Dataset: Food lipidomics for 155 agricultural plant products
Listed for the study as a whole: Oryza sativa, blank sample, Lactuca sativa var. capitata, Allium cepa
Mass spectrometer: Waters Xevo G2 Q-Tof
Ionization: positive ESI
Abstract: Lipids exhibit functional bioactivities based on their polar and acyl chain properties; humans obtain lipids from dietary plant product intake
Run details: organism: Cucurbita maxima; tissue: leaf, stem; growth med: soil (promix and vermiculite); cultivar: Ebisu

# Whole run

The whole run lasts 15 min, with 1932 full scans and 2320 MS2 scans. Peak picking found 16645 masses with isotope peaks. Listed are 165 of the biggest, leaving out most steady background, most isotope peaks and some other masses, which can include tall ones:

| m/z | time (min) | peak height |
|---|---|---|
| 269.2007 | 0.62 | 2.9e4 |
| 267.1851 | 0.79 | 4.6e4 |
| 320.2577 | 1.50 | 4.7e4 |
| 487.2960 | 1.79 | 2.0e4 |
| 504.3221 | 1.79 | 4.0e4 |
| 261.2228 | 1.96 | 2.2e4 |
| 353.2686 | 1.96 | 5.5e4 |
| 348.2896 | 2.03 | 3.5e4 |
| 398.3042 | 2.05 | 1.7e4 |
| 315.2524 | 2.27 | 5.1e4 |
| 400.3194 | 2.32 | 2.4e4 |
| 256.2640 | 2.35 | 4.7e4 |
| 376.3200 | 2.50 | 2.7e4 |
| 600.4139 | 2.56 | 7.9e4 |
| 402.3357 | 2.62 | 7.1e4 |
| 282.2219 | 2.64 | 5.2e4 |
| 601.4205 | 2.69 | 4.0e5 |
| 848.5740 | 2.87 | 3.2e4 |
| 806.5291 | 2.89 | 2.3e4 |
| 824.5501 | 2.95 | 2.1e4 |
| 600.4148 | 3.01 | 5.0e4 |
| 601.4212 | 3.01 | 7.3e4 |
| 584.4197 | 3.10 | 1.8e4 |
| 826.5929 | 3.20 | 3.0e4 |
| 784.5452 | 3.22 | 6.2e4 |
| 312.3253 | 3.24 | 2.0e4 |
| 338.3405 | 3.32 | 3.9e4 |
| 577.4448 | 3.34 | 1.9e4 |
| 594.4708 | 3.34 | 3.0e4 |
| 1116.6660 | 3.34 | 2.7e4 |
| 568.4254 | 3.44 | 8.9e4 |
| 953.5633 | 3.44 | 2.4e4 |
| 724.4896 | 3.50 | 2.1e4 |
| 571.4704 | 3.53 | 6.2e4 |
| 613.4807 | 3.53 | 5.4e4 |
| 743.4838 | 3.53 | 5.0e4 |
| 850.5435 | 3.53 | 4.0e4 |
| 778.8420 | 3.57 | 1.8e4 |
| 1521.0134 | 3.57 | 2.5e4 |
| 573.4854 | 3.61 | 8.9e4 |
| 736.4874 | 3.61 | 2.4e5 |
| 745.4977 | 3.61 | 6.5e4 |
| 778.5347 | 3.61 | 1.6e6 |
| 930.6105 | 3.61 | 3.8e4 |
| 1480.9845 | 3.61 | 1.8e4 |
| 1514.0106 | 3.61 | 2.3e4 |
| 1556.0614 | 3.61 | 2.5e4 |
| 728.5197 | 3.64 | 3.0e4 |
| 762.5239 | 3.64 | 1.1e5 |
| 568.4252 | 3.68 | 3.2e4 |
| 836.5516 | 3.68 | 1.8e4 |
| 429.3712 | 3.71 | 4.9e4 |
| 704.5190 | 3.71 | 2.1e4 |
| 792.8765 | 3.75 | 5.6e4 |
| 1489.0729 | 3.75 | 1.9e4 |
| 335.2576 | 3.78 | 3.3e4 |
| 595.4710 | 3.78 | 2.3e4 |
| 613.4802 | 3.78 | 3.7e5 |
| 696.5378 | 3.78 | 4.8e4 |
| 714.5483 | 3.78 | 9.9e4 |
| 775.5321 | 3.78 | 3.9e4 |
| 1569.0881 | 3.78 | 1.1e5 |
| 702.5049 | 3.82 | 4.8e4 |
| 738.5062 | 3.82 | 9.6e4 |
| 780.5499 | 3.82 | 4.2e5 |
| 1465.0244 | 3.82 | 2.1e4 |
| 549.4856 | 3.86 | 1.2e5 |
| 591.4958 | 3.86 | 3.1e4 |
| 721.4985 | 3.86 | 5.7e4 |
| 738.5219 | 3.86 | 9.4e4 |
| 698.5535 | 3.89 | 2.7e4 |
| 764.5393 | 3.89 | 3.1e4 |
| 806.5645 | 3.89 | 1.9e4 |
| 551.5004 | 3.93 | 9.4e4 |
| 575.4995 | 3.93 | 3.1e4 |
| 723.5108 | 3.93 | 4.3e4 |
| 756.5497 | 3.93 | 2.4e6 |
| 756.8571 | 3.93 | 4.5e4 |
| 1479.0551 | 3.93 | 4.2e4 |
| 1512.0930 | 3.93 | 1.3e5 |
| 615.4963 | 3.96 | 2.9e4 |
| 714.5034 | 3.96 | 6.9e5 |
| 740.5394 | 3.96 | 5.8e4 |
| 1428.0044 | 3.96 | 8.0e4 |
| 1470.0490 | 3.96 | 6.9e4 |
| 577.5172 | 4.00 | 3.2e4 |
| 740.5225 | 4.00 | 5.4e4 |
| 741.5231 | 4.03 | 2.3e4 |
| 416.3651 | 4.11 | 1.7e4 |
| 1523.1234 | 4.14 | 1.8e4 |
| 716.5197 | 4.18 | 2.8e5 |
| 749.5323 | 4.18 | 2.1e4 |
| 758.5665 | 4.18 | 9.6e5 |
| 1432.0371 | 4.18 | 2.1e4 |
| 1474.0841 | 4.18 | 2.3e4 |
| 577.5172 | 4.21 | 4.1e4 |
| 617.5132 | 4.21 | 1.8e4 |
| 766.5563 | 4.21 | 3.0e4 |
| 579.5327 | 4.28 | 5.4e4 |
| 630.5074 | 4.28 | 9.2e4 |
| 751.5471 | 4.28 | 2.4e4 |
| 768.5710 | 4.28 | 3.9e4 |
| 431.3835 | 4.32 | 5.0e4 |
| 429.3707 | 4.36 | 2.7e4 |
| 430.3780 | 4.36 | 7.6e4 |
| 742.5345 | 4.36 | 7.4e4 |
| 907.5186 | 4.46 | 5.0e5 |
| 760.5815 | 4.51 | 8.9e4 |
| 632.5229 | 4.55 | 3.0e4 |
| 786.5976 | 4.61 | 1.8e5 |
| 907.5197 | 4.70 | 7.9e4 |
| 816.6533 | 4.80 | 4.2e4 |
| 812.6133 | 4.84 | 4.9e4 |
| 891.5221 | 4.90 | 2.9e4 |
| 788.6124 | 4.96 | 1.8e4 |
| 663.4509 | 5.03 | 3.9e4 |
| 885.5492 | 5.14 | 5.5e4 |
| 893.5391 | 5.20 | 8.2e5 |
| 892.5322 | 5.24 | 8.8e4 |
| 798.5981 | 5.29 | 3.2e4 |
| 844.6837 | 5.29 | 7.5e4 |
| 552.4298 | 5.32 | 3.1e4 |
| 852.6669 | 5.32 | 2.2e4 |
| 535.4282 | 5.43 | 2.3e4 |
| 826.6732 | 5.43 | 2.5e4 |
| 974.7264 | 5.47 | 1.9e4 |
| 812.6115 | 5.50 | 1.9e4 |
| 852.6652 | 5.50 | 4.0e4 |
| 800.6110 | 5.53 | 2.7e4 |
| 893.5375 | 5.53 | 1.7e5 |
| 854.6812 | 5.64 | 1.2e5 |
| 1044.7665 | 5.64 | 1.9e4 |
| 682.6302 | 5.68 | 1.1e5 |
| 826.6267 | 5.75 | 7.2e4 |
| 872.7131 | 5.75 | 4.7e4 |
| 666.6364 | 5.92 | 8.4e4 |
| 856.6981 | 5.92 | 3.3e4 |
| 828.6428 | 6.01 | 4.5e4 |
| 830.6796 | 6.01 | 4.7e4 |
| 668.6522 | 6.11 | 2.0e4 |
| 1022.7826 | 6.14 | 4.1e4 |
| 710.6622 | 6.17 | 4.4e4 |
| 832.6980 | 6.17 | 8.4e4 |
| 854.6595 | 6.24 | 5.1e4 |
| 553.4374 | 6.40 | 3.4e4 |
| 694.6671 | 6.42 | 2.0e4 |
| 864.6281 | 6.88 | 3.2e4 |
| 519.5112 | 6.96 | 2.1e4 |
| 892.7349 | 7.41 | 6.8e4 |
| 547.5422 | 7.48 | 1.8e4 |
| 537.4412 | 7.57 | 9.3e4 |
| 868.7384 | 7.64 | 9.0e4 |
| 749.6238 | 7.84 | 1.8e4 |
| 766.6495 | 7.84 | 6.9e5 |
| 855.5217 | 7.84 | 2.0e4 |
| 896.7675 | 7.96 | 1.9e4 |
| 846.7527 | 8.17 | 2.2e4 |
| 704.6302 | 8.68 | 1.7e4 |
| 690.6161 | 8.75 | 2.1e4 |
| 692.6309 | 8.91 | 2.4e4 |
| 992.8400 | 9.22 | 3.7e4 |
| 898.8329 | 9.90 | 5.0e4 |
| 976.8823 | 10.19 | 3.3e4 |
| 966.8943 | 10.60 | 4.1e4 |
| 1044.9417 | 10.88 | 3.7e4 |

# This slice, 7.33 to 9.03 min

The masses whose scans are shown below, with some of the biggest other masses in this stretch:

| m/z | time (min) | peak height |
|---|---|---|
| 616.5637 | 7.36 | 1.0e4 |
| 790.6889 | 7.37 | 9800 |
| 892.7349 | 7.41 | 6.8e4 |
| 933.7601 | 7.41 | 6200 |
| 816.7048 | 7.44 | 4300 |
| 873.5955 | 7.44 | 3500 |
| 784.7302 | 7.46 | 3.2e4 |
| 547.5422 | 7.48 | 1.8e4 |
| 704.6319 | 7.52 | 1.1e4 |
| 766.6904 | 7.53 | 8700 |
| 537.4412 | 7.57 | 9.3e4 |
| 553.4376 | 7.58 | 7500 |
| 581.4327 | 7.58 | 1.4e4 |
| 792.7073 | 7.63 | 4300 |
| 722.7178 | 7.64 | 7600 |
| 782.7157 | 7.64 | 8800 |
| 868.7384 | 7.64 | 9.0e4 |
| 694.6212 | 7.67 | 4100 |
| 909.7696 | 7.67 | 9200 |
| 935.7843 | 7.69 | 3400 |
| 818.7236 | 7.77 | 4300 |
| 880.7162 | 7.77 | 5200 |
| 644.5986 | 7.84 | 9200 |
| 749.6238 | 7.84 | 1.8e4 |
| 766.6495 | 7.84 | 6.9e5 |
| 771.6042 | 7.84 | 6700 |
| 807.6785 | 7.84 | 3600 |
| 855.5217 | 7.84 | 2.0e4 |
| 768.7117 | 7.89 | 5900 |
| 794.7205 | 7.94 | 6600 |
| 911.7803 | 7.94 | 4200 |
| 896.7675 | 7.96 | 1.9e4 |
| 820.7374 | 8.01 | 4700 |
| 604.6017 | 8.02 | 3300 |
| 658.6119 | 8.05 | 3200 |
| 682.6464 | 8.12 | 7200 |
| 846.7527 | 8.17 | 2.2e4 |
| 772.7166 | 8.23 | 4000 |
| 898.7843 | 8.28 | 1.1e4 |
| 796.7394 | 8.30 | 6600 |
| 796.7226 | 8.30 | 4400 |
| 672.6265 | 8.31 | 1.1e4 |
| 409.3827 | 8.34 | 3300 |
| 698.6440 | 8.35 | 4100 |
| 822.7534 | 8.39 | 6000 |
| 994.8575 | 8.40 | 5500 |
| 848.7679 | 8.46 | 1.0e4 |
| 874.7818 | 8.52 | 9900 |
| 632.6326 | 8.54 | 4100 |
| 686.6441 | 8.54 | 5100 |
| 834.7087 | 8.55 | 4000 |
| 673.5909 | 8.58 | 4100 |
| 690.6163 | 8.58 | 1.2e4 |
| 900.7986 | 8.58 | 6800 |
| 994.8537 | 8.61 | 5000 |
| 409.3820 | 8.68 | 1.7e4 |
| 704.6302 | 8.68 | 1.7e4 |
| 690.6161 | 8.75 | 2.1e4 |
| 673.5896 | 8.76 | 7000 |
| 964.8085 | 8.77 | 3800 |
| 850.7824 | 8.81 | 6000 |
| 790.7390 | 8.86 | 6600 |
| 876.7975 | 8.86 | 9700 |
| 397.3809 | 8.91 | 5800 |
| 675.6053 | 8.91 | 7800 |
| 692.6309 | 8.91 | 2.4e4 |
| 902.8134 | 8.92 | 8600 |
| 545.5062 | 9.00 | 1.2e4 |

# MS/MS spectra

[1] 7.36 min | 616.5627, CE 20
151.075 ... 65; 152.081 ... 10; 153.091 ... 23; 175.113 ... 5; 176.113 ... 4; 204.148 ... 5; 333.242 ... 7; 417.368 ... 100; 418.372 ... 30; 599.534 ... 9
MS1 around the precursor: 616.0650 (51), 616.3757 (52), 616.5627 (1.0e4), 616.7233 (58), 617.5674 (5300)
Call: Ion C40H74NO3+, likely [M+NH4]+ of C40H70O3; structure open.
Annotated peaks:
  151.075 C9H11O2+
  153.091 C9H13O2+
  175.113 C12H15O+
  333.242 C21H33O3+
  417.368 C28H49O2+
  599.534 C40H71O3+ (NH3 lost)
Ranked candidates for C40H70O3 [M+NH4]+:
  CCCCCCCCCCCC(=O)Oc1cc2c(c(C)c1C)OC(C)(CCCC(C)CCCC(C)CCCC(C)C)CC2 (in silico), p=0.14
  CCCCCCCCCCCC(=O)Oc1cc(C)c2c(c1C)CCC(C)(CCCC(C)CCCC(C)CCCC(C)C)O2 (in silico), p=0.06
  not listed, p=0.80

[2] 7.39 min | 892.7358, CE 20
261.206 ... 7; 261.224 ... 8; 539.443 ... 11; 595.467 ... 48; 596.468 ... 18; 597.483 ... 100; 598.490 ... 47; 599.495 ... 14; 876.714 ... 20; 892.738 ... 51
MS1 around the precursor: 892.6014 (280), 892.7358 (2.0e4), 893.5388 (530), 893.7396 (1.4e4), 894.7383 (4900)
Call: The ion is C57H98NO6+.
Annotated peaks:
  261.206 C14H29O4+
  261.224 C18H29O+
  539.443 C36H59O3+
  595.467 C39H63O4+
  597.483 C39H65O4+
  598.490 C38H64NO4+
  876.714 C56H94NO6+ (CH4 lost)
  892.738 C57H98NO6+ precursor

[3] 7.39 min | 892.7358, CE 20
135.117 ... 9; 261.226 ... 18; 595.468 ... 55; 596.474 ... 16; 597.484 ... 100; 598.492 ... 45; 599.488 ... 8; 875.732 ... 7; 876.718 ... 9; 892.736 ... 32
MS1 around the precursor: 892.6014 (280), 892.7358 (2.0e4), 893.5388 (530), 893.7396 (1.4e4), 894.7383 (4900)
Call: Lipid: TG 54:8 (C57H94O6, [M+NH4]+).
Annotated peaks:
  135.117 C10H15+
  595.468 C39H63O4+
  597.484 C39H65O4+
  892.736 C57H98NO6+ precursor

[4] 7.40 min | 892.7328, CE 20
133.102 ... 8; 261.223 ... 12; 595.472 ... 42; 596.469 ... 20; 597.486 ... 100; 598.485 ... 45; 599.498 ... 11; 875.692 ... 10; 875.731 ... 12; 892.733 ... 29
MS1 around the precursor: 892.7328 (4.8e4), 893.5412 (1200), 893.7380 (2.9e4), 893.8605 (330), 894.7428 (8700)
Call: The ion is C57H98NO6+. Class: Glycerolipids.
Annotated peaks:
  133.102 C10H13+
  261.223 C18H29O+
  595.472 C39H63O4+
  596.469 C38H62NO4+
  597.486 C39H65O4+
  598.485 C38H64NO4+
  599.498 C39H67O4+
  892.733 C57H98NO6+ precursor

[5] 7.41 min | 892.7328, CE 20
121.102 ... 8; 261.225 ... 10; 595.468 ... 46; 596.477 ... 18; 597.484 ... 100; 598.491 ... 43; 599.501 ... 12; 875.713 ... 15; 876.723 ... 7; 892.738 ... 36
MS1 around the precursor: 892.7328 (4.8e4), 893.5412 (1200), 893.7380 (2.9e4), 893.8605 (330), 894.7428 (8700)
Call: Lipid: TG 54:8 (C57H94O6, [M+NH4]+).
Annotated peaks:
  595.468 C39H63O4+
  597.484 C39H65O4+
  599.501 C39H67O4+
  875.713 C57H95O6+ (NH3 lost)
  892.738 C57H98NO6+ precursor

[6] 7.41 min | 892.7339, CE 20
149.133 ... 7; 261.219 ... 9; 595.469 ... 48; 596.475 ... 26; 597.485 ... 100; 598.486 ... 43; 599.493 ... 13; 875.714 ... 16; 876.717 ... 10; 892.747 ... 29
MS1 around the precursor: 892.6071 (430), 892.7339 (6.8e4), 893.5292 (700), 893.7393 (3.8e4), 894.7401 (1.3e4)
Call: The ion is C57H98NO6+.
Annotated peaks:
  149.133 C11H17+
  261.219 C18H29O+
  595.469 C39H63O4+
  597.485 C39H65O4+
  875.714 C57H95O6+ (NH3 lost)
  892.747 C57H98NO6+ precursor

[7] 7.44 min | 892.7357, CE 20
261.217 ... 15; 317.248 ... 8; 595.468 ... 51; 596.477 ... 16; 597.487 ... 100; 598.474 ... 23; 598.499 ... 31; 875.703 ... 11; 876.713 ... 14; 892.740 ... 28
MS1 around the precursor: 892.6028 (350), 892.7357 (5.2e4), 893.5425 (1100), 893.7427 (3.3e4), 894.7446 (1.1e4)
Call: The ion is C57H98NO6+.
Annotated peaks:
  317.248 C21H33O2+
  595.468 C39H63O4+
  597.487 C39H65O4+
  598.499 C35H68NO6+
  876.713 C56H94NO6+ (CH4 lost)
  892.740 C57H98NO6+ precursor

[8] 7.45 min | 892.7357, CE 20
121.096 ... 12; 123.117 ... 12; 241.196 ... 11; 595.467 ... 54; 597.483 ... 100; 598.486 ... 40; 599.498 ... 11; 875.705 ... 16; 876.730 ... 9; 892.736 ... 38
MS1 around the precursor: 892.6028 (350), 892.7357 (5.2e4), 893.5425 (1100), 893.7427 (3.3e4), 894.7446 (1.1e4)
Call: The ion is C57H98NO6+. Class: Glycerolipids.
Annotated peaks:
  123.117 C9H15+
  241.196 C18H25+
  595.467 C39H63O4+
  597.483 C39H65O4+
  599.498 C39H67O4+
  875.705 C57H95O6+ (NH3 lost)
  892.736 C57H98NO6+ precursor

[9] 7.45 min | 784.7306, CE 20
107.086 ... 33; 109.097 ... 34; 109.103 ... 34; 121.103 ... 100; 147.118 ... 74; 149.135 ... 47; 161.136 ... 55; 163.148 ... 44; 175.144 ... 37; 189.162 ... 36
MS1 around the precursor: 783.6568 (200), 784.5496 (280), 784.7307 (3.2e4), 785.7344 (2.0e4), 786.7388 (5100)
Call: Low-mass fragments fit 109.103 C8H13+, 107.086 C8H11+.

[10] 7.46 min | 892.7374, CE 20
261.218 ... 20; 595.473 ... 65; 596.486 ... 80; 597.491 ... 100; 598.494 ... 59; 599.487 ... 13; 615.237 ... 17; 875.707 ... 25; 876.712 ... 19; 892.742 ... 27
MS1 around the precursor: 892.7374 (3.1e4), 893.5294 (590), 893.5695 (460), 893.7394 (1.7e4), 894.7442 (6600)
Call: The ion is C57H98NO6+. Class: Glycerolipids.
Annotated peaks:
  595.473 C39H63O4+
  596.486 C35H66NO6+
  597.491 C39H65O4+
  875.707 C57H95O6+ (NH3 lost)
  876.712 C56H94NO6+ (CH4 lost)
  892.742 C57H98NO6+ precursor

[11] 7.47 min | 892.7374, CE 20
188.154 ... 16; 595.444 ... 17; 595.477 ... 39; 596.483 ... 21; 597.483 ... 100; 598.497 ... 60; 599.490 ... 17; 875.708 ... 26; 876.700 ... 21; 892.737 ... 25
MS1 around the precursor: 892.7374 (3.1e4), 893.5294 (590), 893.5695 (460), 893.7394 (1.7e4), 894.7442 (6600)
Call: The ion is C57H98NO6+. Class: Glycerolipids.
Annotated peaks:
  595.477 C39H63O4+
  596.483 C35H66NO6+
  597.483 C39H65O4+
  875.708 C57H95O6+ (NH3 lost)
  876.700 C56H94NO6+ (CH4 lost)
  892.737 C57H98NO6+ precursor

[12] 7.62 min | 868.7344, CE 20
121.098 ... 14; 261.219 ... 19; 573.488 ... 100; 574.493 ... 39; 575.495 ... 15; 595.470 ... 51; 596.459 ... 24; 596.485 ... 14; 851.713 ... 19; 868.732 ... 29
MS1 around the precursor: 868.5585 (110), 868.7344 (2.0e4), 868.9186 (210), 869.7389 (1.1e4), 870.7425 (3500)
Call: triacylglycerol; TG 52:6; C55H94O6; [M+NH4]+. Only the total of carbons and double bonds is known.
Annotated peaks:
  261.219 C18H29O+
  573.488 C37H65O4+
  595.470 C39H63O4+
  596.485 C35H66NO6+
  851.713 C55H95O6+ (NH3 lost)
  868.732 C55H98NO6+ precursor

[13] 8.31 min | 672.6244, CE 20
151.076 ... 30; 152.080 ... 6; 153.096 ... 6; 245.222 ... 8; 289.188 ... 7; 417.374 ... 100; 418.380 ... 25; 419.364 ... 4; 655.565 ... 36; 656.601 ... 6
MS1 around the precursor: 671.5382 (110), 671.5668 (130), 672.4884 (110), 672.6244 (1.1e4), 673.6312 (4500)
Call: Tentatively CCCCCCCCCCCCCCCC(=O)Oc1cc2c(c(C)c1C)OC(C)(CCCC(C)CCCC(C)CCCC(C)C)CC2 or a related isomer (C44H78O3, [M+NH4]+).
Annotated peaks:
  151.076 C9H11O2+
  417.374 C28H49O2+
  656.601 C43H78NO3+ (CH4 lost)
Ranked candidates for C44H78O3 [M+NH4]+:
  CCCCCCCCCCCCCCCC(=O)Oc1cc2c(c(C)c1C)OC(C)(CCCC(C)CCCC(C)CCCC(C)C)CC2, p=0.21
  CCCCCCCCCCCCCCCC(=O)Oc1cc2c(c(C)c1C)OC(C)C(CCCC(C)CCCC(C)CCCC(C)C)C2, p=0.07
  CCCCCCCCCCCCCCCCC1(C)CCc2cc(OC(=O)CCCCCCCCCCCCCCC)c(C)c(C)c2O1 (in silico), p=0.05
  CCCCCCCCCCCCCCCC(=O)Oc1cc(C)c2c(c1C)CCC(C)(CCCC(C)CCCC(C)CCCC(C)C)O2 (in silico), p=0.03
  not listed, p=0.64

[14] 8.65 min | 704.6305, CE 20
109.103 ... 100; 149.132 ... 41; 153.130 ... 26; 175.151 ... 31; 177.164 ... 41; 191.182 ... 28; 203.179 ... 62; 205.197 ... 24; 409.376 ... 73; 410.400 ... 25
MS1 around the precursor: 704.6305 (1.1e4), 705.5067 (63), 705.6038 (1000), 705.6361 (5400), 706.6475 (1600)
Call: The ion is C48H82NO2+. A better scan would help confirm this. Some main peaks are unassigned, so the spectrum may be mixed.

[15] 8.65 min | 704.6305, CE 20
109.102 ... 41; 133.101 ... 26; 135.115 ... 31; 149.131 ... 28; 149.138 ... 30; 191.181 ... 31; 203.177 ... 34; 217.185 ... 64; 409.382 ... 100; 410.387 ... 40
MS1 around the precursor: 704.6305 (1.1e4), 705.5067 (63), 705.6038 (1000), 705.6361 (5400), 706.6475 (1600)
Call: Ion C48H82NO2+, likely [M+NH4]+ of C48H78O2; structure open. Class: Steroids and steroid derivatives.
Annotated peaks:
  109.102 C8H13+
  133.101 C10H13+
  135.115 C10H15+
  149.131 C11H17+
  191.181 C14H23+
  409.382 C30H49+
Ranked candidates for C48H78O2 [M+NH4]+:
  CCCCCC=CCC=CCC=CCCCCCCC(=O)OC1CCC2(C)C(=CCC3C2CCC2(C)C(C(C)C=CC(C)C(C)C)CCC32)C1, p=0.31
  CCC=CCC=CCC=CCC=CCCCCCC(=O)OC1CCC2(C)C(=CCC3C2CCC2(C)C(C(C)CCC(CC)C(C)C)CCC32)C1, p=0.12
  CCC=CCC=CCC=CCCCCCCCCC(=O)OC1CCC2(C)C(=CCC3C2CCC2(C)C(C(C)C=CC(CC)C(C)C)CCC32)C1, p=0.05
  not listed, p=0.52

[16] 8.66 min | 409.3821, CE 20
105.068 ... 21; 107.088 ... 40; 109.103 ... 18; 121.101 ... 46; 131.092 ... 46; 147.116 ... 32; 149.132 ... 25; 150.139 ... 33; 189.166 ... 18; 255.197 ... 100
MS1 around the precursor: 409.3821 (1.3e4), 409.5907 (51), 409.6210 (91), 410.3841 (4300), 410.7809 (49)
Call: Elutes with scan 15, which has this ion among its fragments, so it may be a piece formed before the scan. Going by this scan only: Tentative composition C30H49+. A better scan would help confirm this. Some main peaks are unassigned, so the spectrum may be mixed.

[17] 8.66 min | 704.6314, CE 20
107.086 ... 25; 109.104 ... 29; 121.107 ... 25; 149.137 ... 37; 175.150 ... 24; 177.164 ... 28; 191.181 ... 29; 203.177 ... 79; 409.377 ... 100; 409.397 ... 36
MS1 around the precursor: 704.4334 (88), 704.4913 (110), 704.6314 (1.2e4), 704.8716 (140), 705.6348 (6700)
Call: The ion is C48H82NO2+. A better scan would help confirm this. Some main peaks are unassigned, so the spectrum may be mixed.

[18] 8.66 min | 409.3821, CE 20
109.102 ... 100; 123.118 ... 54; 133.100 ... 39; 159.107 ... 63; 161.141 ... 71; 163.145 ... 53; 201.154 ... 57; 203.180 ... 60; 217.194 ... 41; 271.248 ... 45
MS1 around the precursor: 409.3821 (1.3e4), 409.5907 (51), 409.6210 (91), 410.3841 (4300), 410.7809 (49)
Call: Appears at about the same time as scan 15, which has this ion among its fragments, so it may be a piece formed before the scan. Without that clue: Tentative composition C30H49+. Possibly formed in the source. Some main peaks are unassigned, so the spectrum may be mixed.

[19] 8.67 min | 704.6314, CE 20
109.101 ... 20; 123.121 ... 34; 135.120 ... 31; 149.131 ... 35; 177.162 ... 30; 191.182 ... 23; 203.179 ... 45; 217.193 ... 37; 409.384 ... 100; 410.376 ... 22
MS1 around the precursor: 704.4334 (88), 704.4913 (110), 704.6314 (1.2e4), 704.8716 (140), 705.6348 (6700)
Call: Tentative composition C48H82NO2+.
Annotated peaks:
  109.101 C8H13+
  149.131 C11H17+
  177.162 C13H21+
  203.179 C15H23+
  217.193 C16H25+
  409.384 C30H49+
  410.376 C29H48N+

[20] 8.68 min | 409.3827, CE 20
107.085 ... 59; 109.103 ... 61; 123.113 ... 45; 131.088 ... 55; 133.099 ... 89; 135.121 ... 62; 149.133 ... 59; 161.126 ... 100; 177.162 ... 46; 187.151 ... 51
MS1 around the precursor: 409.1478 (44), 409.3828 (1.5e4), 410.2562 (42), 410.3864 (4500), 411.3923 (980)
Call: Elutes with scan 15, whose fragments include this mass, so it may be a piece formed before the scan. Without that clue: Tentative composition C30H49+. Possibly formed in the source. Some main peaks are unassigned, so the spectrum may be mixed.

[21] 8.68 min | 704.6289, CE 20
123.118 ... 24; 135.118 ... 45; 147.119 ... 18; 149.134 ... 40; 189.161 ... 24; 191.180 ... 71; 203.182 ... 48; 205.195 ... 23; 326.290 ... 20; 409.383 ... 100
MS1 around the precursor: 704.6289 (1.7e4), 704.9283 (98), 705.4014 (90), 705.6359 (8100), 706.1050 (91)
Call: Ion C48H82NO2+, likely [M+NH4]+ of C48H78O2; structure open. A better scan would help confirm this.
Annotated peaks:
  123.118 C9H15+
  135.118 C10H15+
  147.119 C11H15+
  149.134 C11H17+
  191.180 C14H23+
  205.195 C15H25+
  409.383 C30H49+
Ranked candidates for C48H78O2 [M+NH4]+:
  CCC=CCC=CCC=CCCCCCCCC(=O)OC1CCC2(C)C3=C(CCC2C1(C)C)C1(C)CCC(C(C)CCC=C(C)C)C1(C)CC3, p=0.13
  CCC=CCC=CCC=CCCCCCCCC(=O)OC1CCC23CC24CCC2(C)C(C(C)CCC=C(C)C)CCC2(C)C4CCC3C1(C)C, p=0.08
  CCC=CCC=CCC=CCCCCCCCC(=O)OC1CCC2(C)C(CCC3(C)C2CC=C2C4C(C)C(C)CCC4(C)CCC23C)C1(C)C, p=0.04
  not listed, p=0.75

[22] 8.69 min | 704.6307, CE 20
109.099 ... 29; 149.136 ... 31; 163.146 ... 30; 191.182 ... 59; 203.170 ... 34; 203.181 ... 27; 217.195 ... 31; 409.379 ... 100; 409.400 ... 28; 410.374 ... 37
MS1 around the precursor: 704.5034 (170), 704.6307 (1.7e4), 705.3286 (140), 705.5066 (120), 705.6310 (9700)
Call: Tentative composition C48H82NO2+.
Annotated peaks:
  203.181 C15H23+
  217.195 C16H25+
  409.379 C30H49+
  409.400 C27H53O2+
  410.374 C29H48N+

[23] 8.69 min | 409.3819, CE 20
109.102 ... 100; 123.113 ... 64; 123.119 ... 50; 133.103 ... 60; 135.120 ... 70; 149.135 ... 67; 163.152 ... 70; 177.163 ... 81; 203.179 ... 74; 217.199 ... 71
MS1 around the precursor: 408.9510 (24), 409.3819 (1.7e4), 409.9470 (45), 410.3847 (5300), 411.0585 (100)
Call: Elutes with scan 15, which has this ion among its fragments, so it may be a piece formed before the scan. Without that clue: Tentative composition C30H49+. Possibly formed in the source. Some main peaks are unassigned, so the spectrum may be mixed.

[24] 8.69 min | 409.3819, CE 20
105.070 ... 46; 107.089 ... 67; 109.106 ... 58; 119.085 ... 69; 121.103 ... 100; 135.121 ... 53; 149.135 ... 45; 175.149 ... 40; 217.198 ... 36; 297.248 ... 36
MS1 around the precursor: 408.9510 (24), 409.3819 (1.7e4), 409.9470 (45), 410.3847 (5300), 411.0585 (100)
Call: Comes out with scan 15, whose fragments include this mass, so it may be a piece broken off in the ion source. Going by this scan only: Tentative composition C30H49+. Possibly formed in the source. Some main peaks are unassigned, so the spectrum may be mixed.

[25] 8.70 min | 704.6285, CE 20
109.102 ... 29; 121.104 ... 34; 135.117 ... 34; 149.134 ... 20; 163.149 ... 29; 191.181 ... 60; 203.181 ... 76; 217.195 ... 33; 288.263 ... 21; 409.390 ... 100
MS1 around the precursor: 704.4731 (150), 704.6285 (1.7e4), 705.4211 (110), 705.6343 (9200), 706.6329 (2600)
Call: Tentative composition C48H82NO2+. A better scan would help confirm this.
Annotated peaks:
  109.102 C8H13+
  135.117 C10H15+
  149.134 C11H17+
  163.149 C12H19+
  191.181 C14H23+
  203.181 C15H23+
  217.195 C16H25+

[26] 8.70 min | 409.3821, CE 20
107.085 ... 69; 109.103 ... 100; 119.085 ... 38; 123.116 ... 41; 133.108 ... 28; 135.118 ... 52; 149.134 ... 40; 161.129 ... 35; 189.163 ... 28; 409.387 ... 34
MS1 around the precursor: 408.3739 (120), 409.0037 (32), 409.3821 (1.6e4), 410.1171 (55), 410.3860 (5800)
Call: Appears at about the same time as scan 15, which has this ion among its fragments, so it may be a piece broken off in the ion source. Going by this scan only: The ion is C30H49+. Possibly formed in the source.

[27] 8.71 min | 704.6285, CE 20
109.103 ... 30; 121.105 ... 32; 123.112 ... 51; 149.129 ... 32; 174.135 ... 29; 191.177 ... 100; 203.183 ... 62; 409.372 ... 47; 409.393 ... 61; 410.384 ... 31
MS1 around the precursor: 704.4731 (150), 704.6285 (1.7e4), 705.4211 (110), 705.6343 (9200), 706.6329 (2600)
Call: The ion is C48H82NO2+. A better scan would help confirm this. Some main peaks are unassigned, so the spectrum may be mixed.

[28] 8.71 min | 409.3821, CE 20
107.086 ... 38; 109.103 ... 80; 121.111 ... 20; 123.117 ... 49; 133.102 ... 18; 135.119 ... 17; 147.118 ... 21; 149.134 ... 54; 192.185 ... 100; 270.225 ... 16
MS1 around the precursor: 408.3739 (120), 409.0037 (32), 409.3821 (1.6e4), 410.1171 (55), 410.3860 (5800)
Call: Elutes with scan 15, which has this ion among its fragments, so it may be a piece formed before the scan. Going by this scan only: Tentative composition C30H49+. Possibly formed in the source.
Annotated peaks:
  107.086 C8H11+
  123.117 C9H15+
  133.102 C10H13+
  147.118 C11H15+
  149.134 C11H17+

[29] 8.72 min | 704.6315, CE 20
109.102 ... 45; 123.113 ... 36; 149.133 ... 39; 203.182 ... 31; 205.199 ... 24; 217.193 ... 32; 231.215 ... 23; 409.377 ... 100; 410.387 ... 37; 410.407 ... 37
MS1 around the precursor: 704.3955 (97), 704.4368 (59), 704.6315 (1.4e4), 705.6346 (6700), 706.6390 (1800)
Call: Tentative composition C48H82NO2+. Some main peaks are unassigned, so the spectrum may be mixed.

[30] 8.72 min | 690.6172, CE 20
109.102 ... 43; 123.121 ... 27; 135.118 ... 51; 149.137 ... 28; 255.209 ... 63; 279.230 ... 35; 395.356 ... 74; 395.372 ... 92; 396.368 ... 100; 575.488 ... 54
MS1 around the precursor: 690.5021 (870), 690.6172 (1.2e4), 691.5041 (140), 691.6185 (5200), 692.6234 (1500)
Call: Tentative composition C47H80NO2+. Class: Steroids and steroid derivatives.
Annotated peaks:
  109.102 C8H13+
  135.118 C10H15+
  255.209 C19H27+
  279.230 C18H31O2+
  395.372 C29H47+
  575.488 C40H63O2+

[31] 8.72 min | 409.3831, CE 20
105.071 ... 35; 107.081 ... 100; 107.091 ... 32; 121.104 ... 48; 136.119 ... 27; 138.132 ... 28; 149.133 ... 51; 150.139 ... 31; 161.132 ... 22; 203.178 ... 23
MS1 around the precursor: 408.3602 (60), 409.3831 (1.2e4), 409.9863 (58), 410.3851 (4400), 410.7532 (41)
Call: Elutes with scan 15, whose fragments include this mass, so it may be a piece broken off in the ion source. Going by this scan only: Tentative composition C30H49+. Possibly formed in the source. Some main peaks are unassigned, so the spectrum may be mixed.

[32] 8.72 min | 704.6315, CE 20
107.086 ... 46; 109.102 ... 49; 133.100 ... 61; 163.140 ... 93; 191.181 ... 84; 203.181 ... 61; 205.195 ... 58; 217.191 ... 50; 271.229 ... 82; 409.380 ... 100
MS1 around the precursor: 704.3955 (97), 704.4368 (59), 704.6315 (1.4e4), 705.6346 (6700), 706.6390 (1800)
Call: The ion is C48H82NO2+. A better scan would help confirm this.
Annotated peaks:
  107.086 C8H11+
  109.102 C8H13+
  133.100 C10H13+
  191.181 C14H23+
  203.181 C15H23+
  205.195 C15H25+
  409.380 C30H49+

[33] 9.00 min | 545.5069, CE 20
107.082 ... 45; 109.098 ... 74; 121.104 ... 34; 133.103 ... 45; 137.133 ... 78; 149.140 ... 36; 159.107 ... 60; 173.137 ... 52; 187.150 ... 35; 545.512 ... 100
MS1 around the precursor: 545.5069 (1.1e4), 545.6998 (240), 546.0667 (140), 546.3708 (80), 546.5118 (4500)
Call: Tentative composition C40H65+. Some main peaks are unassigned, so the spectrum may be mixed.

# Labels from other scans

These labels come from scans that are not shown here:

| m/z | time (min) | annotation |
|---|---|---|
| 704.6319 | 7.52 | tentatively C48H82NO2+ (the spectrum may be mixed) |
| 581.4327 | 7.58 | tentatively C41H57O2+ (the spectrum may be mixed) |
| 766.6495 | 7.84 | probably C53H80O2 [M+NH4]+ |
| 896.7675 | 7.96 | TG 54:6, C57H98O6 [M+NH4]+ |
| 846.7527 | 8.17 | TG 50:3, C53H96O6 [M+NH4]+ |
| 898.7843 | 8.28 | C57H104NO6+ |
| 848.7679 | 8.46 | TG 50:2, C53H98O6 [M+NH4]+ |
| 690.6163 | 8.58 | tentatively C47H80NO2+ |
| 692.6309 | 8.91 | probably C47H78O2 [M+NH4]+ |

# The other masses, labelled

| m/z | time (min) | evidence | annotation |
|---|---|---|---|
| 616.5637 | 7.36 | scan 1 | probably C40H70O3 [M+NH4]+ |
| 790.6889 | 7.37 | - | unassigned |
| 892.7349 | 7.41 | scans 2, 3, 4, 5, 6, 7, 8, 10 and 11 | TG 54:8, C57H94O6 [M+NH4]+ |
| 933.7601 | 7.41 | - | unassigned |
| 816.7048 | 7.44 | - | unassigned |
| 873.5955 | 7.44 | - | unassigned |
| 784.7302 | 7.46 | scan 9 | unassigned |
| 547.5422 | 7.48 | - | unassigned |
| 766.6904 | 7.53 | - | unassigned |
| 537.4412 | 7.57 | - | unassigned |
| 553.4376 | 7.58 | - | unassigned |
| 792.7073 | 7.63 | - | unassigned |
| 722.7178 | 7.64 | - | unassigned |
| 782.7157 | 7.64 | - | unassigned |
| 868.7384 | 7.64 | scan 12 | TG 52:6, C55H94O6 [M+NH4]+ |
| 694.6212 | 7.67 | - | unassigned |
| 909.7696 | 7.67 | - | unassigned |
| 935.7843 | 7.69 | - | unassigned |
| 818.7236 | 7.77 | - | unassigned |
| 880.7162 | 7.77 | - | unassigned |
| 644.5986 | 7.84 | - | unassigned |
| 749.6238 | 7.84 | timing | probably [M+H]+ of the molecule that gives 766.6495 (C53H80O2) |
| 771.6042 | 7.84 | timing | probably [M+Na]+ of the molecule that gives 766.6495 (C53H80O2) |
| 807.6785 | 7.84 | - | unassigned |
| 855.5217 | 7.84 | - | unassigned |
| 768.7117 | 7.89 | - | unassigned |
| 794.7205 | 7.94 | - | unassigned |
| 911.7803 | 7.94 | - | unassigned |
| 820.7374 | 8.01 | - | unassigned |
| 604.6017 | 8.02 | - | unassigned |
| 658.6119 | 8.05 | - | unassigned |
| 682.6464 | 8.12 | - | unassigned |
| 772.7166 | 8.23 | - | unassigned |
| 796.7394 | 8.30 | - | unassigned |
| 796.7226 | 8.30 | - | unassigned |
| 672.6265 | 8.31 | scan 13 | tentatively CCCCCCCCCCCCCCCC(=O)Oc1cc2c(c(C)c1C)OC(C)(CCCC(C)CCCC(C)CCCC(C)C)CC2 or an isomer, C44H78O3 [M+NH4]+ |
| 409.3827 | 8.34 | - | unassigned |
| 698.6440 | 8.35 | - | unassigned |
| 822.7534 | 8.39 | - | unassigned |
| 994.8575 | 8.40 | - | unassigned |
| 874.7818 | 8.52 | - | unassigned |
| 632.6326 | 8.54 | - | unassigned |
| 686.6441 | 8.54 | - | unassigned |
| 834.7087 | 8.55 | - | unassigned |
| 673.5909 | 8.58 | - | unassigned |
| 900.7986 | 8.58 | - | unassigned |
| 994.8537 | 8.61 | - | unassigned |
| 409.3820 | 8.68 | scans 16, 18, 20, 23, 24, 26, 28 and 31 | tentatively C30H49+ (the spectrum may be mixed) |
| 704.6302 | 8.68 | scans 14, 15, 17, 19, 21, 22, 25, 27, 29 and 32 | probably C48H78O2 [M+NH4]+ |
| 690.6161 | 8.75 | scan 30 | tentatively C47H80NO2+ |
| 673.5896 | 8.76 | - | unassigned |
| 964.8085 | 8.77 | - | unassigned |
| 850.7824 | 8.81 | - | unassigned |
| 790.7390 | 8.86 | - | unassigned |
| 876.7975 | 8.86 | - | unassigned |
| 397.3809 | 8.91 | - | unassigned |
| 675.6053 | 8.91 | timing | probably [M+H]+ of the molecule that gives 692.6309 (C47H78O2) |
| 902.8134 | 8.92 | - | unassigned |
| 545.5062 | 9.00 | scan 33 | tentatively C40H65+ (the spectrum may be mixed) |

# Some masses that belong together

- At 7.84 min, 3 masses probably come from one molecule, C53H80O2: 766.6495 [M+NH4]+, 749.6238 [M+H]+ and 771.6042 [M+Na]+.
- At 8.91 min, 2 masses probably come from one molecule, C47H78O2: 692.6309 [M+NH4]+ and 675.6053 [M+H]+.